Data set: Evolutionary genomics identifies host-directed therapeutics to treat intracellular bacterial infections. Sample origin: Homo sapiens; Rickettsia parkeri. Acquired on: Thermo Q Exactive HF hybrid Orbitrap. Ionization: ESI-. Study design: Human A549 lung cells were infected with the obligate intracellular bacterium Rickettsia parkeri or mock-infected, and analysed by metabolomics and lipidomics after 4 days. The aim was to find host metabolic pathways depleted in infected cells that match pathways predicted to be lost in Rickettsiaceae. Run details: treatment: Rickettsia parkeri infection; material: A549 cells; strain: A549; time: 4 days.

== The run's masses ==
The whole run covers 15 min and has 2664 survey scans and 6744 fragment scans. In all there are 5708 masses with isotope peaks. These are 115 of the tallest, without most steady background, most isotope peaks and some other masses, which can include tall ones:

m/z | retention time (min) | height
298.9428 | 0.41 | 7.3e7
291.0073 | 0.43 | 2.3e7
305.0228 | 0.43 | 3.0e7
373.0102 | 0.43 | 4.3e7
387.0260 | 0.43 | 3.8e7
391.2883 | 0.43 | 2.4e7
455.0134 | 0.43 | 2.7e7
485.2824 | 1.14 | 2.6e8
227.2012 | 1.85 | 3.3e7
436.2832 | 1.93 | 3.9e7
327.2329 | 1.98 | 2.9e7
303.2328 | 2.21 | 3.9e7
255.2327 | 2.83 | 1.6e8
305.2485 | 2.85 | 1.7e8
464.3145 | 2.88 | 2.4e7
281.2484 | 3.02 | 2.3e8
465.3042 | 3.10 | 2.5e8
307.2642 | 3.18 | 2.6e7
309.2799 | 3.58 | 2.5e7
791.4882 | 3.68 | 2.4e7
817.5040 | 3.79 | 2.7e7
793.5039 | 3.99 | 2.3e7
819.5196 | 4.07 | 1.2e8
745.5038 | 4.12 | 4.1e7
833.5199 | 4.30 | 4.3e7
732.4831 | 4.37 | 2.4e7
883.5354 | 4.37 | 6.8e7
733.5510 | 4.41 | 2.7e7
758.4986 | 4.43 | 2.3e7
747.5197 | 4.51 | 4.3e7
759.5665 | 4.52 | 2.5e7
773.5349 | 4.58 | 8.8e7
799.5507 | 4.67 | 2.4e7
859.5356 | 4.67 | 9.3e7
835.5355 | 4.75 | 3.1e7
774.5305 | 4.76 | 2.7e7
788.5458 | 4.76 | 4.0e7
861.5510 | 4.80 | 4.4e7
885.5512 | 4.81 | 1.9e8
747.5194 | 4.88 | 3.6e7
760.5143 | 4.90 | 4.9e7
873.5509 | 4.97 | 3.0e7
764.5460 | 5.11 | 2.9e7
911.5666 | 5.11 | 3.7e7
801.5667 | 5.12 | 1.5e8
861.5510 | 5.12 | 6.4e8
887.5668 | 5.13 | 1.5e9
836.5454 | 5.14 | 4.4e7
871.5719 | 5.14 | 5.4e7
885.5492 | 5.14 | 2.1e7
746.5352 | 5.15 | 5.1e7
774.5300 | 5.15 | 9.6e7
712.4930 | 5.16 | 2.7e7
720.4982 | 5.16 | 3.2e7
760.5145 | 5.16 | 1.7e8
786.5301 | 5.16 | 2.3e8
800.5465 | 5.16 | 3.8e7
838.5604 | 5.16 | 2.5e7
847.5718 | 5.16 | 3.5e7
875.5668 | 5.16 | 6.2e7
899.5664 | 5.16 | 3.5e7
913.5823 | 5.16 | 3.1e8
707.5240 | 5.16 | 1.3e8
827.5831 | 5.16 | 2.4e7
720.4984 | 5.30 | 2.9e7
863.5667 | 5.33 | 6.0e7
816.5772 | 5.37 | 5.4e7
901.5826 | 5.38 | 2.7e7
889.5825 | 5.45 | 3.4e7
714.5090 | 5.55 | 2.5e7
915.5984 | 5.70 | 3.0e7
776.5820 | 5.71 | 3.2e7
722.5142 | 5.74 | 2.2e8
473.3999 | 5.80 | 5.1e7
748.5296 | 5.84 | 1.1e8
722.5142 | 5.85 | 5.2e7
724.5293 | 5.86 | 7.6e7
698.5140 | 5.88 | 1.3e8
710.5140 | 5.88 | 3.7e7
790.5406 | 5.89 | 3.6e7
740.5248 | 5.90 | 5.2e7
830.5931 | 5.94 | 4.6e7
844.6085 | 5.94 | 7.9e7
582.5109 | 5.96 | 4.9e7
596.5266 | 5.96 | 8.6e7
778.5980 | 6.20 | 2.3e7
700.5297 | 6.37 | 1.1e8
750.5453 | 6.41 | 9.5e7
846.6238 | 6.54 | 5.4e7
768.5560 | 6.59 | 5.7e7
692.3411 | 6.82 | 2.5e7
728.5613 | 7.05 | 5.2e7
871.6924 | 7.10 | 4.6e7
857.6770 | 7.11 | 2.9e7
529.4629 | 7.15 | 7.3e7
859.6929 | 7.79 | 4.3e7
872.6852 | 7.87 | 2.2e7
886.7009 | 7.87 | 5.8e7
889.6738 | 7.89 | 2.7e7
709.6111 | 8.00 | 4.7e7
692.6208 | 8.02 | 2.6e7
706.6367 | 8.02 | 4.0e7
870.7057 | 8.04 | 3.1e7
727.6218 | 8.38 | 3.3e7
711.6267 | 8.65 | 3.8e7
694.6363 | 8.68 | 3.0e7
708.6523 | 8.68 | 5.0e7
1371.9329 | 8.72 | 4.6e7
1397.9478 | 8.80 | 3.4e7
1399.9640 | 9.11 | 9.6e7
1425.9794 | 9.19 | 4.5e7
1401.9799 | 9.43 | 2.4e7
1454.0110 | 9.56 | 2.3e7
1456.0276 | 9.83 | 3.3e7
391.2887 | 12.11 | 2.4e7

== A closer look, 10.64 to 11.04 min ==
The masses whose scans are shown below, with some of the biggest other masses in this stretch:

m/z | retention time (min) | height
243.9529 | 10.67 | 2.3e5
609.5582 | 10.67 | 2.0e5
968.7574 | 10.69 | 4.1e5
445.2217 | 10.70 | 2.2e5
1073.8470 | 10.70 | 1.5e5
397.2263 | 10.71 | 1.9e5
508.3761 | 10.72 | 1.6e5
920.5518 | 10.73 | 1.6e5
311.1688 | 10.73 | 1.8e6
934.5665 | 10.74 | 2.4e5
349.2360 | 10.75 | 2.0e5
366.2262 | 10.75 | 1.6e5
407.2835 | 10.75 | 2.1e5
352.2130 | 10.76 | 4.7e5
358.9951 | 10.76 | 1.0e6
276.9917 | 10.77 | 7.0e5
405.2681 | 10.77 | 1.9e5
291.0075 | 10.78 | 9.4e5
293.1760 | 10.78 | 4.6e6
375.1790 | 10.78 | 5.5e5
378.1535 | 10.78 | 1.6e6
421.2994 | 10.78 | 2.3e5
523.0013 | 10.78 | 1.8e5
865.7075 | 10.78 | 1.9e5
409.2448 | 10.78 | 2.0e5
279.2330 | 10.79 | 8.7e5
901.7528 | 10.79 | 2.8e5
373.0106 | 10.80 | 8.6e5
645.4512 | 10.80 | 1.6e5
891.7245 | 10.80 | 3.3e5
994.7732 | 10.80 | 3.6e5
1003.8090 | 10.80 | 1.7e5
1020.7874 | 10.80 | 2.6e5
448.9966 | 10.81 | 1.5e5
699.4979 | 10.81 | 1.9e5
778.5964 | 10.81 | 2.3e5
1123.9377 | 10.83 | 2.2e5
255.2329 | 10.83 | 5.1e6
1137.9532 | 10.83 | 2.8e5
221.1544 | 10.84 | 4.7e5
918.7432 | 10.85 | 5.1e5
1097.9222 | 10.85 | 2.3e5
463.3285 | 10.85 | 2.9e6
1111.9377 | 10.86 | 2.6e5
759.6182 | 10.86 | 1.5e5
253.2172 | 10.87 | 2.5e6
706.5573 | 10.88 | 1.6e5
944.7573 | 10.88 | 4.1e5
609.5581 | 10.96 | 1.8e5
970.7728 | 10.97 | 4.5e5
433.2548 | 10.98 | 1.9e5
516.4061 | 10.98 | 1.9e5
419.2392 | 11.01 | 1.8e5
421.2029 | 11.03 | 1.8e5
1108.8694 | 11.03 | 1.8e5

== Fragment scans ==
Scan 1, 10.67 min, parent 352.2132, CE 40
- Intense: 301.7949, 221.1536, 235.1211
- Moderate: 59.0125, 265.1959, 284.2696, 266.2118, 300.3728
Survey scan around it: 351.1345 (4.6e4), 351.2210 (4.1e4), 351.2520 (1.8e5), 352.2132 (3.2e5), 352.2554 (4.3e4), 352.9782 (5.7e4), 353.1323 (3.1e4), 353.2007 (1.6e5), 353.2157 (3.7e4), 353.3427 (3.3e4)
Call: Best ion formula, uncertain: C19H30NO5-. A better scan would help confirm this. Some main peaks are unassigned, so the spectrum may be mixed.

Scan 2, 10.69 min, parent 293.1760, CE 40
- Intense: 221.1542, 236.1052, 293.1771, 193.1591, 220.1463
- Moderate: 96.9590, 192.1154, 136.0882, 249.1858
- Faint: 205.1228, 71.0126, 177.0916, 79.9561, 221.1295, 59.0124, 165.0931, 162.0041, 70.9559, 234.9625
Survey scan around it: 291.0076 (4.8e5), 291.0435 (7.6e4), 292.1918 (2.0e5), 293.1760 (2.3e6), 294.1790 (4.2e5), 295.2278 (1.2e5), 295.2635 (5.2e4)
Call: Level 4: C17H25O4-.
Peaks:
  136.0882 = C9H12O-•
  177.0916 = C11H13O2-
  192.1154 = C12H16O2-•
  193.1591 = C13H21O-
  205.1228 = C13H17O2-
  220.1463 = C14H20O2-•
  221.1542 = C14H21O2-
  236.1052 = C13H16O4-•
  249.1858 = C16H25O2-
  293.1771 = C17H25O4- (precursor)

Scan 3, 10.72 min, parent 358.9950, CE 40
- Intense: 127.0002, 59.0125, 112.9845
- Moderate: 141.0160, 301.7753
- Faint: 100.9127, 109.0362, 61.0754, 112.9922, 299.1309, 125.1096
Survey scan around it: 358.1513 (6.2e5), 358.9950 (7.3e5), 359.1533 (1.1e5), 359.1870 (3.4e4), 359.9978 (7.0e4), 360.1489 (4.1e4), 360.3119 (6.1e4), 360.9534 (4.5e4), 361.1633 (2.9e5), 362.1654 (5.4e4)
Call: Probably not a sample metabolite as such: salt cluster ion, C8H9O8F3Na3-. (p = 0.96)

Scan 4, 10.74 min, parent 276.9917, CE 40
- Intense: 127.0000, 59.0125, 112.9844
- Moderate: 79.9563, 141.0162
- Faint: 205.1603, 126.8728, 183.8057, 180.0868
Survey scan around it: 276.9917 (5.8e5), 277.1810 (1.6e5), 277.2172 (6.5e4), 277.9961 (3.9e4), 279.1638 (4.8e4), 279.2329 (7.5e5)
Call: Probably not a sample metabolite as such: magnesium adduct ion, MgC15H6O2Cl-. (p = 0.59)

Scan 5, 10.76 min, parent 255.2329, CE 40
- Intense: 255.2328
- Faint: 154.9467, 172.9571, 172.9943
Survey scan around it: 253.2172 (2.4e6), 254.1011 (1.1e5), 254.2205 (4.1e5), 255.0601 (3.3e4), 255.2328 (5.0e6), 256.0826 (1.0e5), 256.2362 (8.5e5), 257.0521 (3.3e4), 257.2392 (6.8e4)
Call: Best ion formula, uncertain: C16H31O2-. A better scan would help confirm this.

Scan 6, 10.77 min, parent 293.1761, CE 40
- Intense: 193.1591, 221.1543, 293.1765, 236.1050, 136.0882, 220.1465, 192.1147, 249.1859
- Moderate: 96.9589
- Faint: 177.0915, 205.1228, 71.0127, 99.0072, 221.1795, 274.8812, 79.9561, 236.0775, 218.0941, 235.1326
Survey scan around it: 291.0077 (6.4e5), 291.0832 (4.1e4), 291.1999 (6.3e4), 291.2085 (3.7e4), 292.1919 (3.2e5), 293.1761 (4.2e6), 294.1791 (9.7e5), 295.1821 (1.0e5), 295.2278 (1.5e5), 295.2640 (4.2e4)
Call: Precursor ion composition C17H25O4-; no structure assigned.
Peaks:
  177.0915 = C11H13O2-
  192.1147 = C12H16O2-•
  193.1591 = C13H21O-
  205.1228 = C13H17O2-
  220.1465 = C14H20O2-•
  221.1543 = C14H21O2-
  236.1050 = C13H16O4-•
  249.1859 = C16H25O2-
  293.1765 = C17H25O4- (precursor)

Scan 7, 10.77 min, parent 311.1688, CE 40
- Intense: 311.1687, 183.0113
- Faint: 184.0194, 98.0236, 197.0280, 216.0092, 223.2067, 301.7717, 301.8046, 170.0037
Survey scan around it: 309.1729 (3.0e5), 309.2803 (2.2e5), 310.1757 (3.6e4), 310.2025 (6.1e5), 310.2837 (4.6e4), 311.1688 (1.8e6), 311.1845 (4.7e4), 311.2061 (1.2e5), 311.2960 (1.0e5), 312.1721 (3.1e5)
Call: Ion C17H27O3S-, likely [M-H]- of C17H28O3S; structure open. (p = 0.98). Likely class: Benzene and substituted derivatives.
Peaks:
  183.0113 = C8H7O3S-
  197.0280 = C9H9O3S-
  311.1687 = C17H27O3S- (precursor)
Ranked candidates for C17H28O3S [M-H]-:
  4-undecan-3-ylbenzenesulfonic acid, CCCCCCCCC(CC)c1ccc(S(=O)(=O)O)cc1 13%
  4-undecan-6-ylbenzenesulfonic acid, CCCCCC(CCCCC)c1ccc(S(=O)(=O)O)cc1 11%
  C11-LAS, CCCCCCC(CCCC)c1ccc(S(=O)(=O)O)cc1 7%
  4-undecan-2-ylbenzenesulfonic acid, CCCCCCCCCC(C)c1ccc(S(=O)(=O)O)cc1 7%
  none of these 62%

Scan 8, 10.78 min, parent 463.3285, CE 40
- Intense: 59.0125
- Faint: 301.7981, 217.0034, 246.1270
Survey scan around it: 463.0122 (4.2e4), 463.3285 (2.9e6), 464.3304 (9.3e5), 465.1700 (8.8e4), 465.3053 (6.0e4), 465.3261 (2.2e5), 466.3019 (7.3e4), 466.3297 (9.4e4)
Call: Best ion formula, uncertain: C24H47O8-. A better scan would help confirm this.

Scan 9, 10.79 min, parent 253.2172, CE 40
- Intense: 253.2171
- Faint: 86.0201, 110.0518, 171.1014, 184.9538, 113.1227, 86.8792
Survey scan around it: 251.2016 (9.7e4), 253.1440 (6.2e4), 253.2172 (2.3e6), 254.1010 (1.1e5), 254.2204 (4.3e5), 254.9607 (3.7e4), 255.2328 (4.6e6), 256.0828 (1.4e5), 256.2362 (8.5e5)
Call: Best ion formula, uncertain: C16H29O2-. A better scan would help confirm this.

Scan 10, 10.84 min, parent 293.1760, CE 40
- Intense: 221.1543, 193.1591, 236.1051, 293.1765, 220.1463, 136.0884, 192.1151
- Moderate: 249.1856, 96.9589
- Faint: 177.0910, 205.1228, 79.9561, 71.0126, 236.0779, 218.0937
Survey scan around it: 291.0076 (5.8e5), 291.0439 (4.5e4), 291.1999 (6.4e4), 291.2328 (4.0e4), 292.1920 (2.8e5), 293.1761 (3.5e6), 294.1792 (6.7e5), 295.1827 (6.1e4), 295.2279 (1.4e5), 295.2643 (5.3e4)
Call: Level 4: C17H25O4-.
Peaks:
  136.0884 = C9H12O-•
  177.0910 = C11H13O2-
  192.1151 = C12H16O2-•
  193.1591 = C13H21O-
  205.1228 = C13H17O2-
  220.1463 = C14H20O2-•
  221.1543 = C14H21O2-
  236.1051 = C13H16O4-•
  249.1856 = C16H25O2-
  293.1765 = C17H25O4- (precursor)

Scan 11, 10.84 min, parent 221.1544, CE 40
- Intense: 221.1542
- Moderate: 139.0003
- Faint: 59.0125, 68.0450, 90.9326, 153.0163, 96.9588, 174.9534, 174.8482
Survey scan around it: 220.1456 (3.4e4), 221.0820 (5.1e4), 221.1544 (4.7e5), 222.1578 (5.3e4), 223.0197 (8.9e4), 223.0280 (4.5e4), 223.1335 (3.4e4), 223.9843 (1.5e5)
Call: Best ion formula, uncertain: C14H21O2-. Possibly formed in the source.

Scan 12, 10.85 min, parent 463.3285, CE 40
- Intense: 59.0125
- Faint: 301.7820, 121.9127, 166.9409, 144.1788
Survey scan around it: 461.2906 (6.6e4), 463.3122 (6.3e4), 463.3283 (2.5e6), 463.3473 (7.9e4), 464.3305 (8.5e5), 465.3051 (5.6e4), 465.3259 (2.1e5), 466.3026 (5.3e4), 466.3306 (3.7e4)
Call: Best ion formula, uncertain: C24H47O8-.

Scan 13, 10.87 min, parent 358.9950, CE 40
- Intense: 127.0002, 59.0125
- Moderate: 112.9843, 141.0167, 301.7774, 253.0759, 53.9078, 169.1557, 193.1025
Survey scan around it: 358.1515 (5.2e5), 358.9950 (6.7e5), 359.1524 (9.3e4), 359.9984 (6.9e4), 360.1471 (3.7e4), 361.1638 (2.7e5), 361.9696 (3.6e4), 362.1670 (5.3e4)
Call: Probably not a sample metabolite as such: salt cluster ion, C8H9O8F3Na3-. (p = 0.96)

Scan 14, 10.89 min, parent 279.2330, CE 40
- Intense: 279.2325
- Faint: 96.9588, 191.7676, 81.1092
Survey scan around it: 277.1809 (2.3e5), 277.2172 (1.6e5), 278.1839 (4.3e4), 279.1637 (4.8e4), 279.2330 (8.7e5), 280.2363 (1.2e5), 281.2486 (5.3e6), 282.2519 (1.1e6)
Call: Best ion formula, uncertain: C18H31O2-.

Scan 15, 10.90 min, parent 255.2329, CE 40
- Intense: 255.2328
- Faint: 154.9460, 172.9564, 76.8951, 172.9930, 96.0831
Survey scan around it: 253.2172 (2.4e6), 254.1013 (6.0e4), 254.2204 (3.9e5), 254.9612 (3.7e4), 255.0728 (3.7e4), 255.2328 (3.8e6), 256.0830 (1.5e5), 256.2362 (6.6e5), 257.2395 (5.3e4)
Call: Best ion formula, uncertain: C16H31O2-.

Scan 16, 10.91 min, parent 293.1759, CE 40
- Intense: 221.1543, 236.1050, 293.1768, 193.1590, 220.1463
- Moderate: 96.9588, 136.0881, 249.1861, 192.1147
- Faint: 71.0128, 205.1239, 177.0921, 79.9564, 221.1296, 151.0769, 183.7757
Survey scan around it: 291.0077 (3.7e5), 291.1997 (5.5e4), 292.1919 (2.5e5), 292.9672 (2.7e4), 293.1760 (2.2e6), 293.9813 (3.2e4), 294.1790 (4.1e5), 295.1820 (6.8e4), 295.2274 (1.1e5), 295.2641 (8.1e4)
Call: Formula only (level 4): ion C17H25O4-; adduct uncertain.
Peaks:
  71.0128 = C3H3O2-
  177.0921 = C11H13O2-
  192.1147 = C12H16O2-•
  193.1590 = C13H21O-
  205.1239 = C13H17O2-
  220.1463 = C14H20O2-•
  221.1543 = C14H21O2-
  236.1050 = C13H16O4-•
  249.1861 = C16H25O2-
  293.1768 = C17H25O4- (precursor)

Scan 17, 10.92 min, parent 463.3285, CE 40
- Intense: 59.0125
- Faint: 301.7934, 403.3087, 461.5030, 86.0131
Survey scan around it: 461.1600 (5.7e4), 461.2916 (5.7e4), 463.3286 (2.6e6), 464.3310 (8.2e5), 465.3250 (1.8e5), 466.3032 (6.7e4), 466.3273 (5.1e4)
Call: Best ion formula, uncertain: C24H47O8-. A better scan would help confirm this.

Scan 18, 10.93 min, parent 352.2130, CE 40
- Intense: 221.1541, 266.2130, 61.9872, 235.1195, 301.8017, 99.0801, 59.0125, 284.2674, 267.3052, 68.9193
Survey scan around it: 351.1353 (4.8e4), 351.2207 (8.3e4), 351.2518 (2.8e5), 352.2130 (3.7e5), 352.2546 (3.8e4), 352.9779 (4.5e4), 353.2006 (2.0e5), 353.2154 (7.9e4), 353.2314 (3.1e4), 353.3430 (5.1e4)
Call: Best ion formula, uncertain: C19H30NO5-. A better scan would help confirm this.

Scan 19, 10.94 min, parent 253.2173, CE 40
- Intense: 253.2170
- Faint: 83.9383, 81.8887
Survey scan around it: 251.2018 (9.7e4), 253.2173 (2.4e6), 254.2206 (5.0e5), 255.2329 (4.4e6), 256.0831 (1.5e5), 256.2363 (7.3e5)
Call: Best ion formula, uncertain: C16H29O2-. A better scan would help confirm this.

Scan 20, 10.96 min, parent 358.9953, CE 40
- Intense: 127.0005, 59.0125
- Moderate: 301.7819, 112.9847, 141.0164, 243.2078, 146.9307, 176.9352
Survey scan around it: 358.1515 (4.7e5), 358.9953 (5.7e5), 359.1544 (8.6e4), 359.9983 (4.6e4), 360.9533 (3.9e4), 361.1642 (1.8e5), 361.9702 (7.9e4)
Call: Probably not a sample metabolite as such: salt cluster ion, C8H9O8F3Na3-. (p = 0.96)

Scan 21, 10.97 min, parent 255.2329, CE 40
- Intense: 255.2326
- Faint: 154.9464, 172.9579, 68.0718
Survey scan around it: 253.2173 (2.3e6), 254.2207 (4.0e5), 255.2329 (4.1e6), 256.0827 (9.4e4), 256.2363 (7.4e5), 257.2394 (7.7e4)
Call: Best ion formula, uncertain: C16H31O2-. A better scan would help confirm this.

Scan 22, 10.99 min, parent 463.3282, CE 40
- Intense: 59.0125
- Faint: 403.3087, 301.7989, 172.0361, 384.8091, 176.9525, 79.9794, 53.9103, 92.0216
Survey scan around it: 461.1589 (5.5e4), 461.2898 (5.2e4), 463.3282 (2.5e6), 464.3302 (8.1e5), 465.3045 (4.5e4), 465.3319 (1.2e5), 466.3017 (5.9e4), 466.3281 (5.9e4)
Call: Best ion formula, uncertain: C24H47O8-. A better scan would help confirm this.

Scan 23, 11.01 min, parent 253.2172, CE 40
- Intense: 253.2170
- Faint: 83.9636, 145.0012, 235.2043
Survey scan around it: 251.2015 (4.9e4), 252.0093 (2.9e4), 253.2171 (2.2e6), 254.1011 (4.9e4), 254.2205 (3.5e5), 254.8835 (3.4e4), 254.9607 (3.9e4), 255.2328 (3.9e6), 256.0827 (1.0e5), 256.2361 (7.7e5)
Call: Best ion formula, uncertain: C16H29O2-. A better scan would help confirm this.

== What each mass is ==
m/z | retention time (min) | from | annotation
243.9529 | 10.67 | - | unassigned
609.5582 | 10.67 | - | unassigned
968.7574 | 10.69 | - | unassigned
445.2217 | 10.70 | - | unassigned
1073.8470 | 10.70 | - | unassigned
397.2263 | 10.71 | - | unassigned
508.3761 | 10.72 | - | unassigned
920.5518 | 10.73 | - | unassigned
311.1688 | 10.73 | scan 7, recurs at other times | probably C17H28O3S [M-H]- (perhaps background, or a peak's tail)
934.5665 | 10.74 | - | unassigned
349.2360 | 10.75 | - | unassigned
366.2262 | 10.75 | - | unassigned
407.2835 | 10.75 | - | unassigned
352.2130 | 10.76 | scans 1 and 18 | tentatively C19H30NO5- (the spectrum may be mixed)
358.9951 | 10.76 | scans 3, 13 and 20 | probably a salt cluster ion
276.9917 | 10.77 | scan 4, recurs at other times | probably a magnesium adduct ion (perhaps background, or a peak's tail)
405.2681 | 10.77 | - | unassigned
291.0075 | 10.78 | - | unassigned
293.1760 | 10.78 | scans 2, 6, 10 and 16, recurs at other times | C17H25O4- (perhaps background, or a peak's tail)
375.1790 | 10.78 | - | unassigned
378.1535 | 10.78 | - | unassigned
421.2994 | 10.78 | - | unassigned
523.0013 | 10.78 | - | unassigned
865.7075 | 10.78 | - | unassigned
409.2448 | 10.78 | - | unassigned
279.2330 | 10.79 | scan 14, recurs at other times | tentatively C18H31O2- (perhaps background, or a peak's tail)
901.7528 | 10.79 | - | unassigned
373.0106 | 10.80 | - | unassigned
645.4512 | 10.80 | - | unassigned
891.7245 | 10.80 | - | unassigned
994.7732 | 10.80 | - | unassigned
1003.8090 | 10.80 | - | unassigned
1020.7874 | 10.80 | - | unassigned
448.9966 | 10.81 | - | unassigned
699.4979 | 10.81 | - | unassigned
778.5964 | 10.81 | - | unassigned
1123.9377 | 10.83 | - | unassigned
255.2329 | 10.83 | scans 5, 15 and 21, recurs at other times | tentatively C16H31O2- (perhaps background, or a peak's tail)
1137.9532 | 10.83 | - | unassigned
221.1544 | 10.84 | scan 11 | tentatively C14H21O2-
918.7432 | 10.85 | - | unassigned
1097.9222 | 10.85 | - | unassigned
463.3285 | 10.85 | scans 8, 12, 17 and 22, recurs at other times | tentatively C24H47O8- (perhaps background, or a peak's tail)
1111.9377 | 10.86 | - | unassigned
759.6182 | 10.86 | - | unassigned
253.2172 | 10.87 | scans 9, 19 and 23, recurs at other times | tentatively C16H29O2- (perhaps background, or a peak's tail)
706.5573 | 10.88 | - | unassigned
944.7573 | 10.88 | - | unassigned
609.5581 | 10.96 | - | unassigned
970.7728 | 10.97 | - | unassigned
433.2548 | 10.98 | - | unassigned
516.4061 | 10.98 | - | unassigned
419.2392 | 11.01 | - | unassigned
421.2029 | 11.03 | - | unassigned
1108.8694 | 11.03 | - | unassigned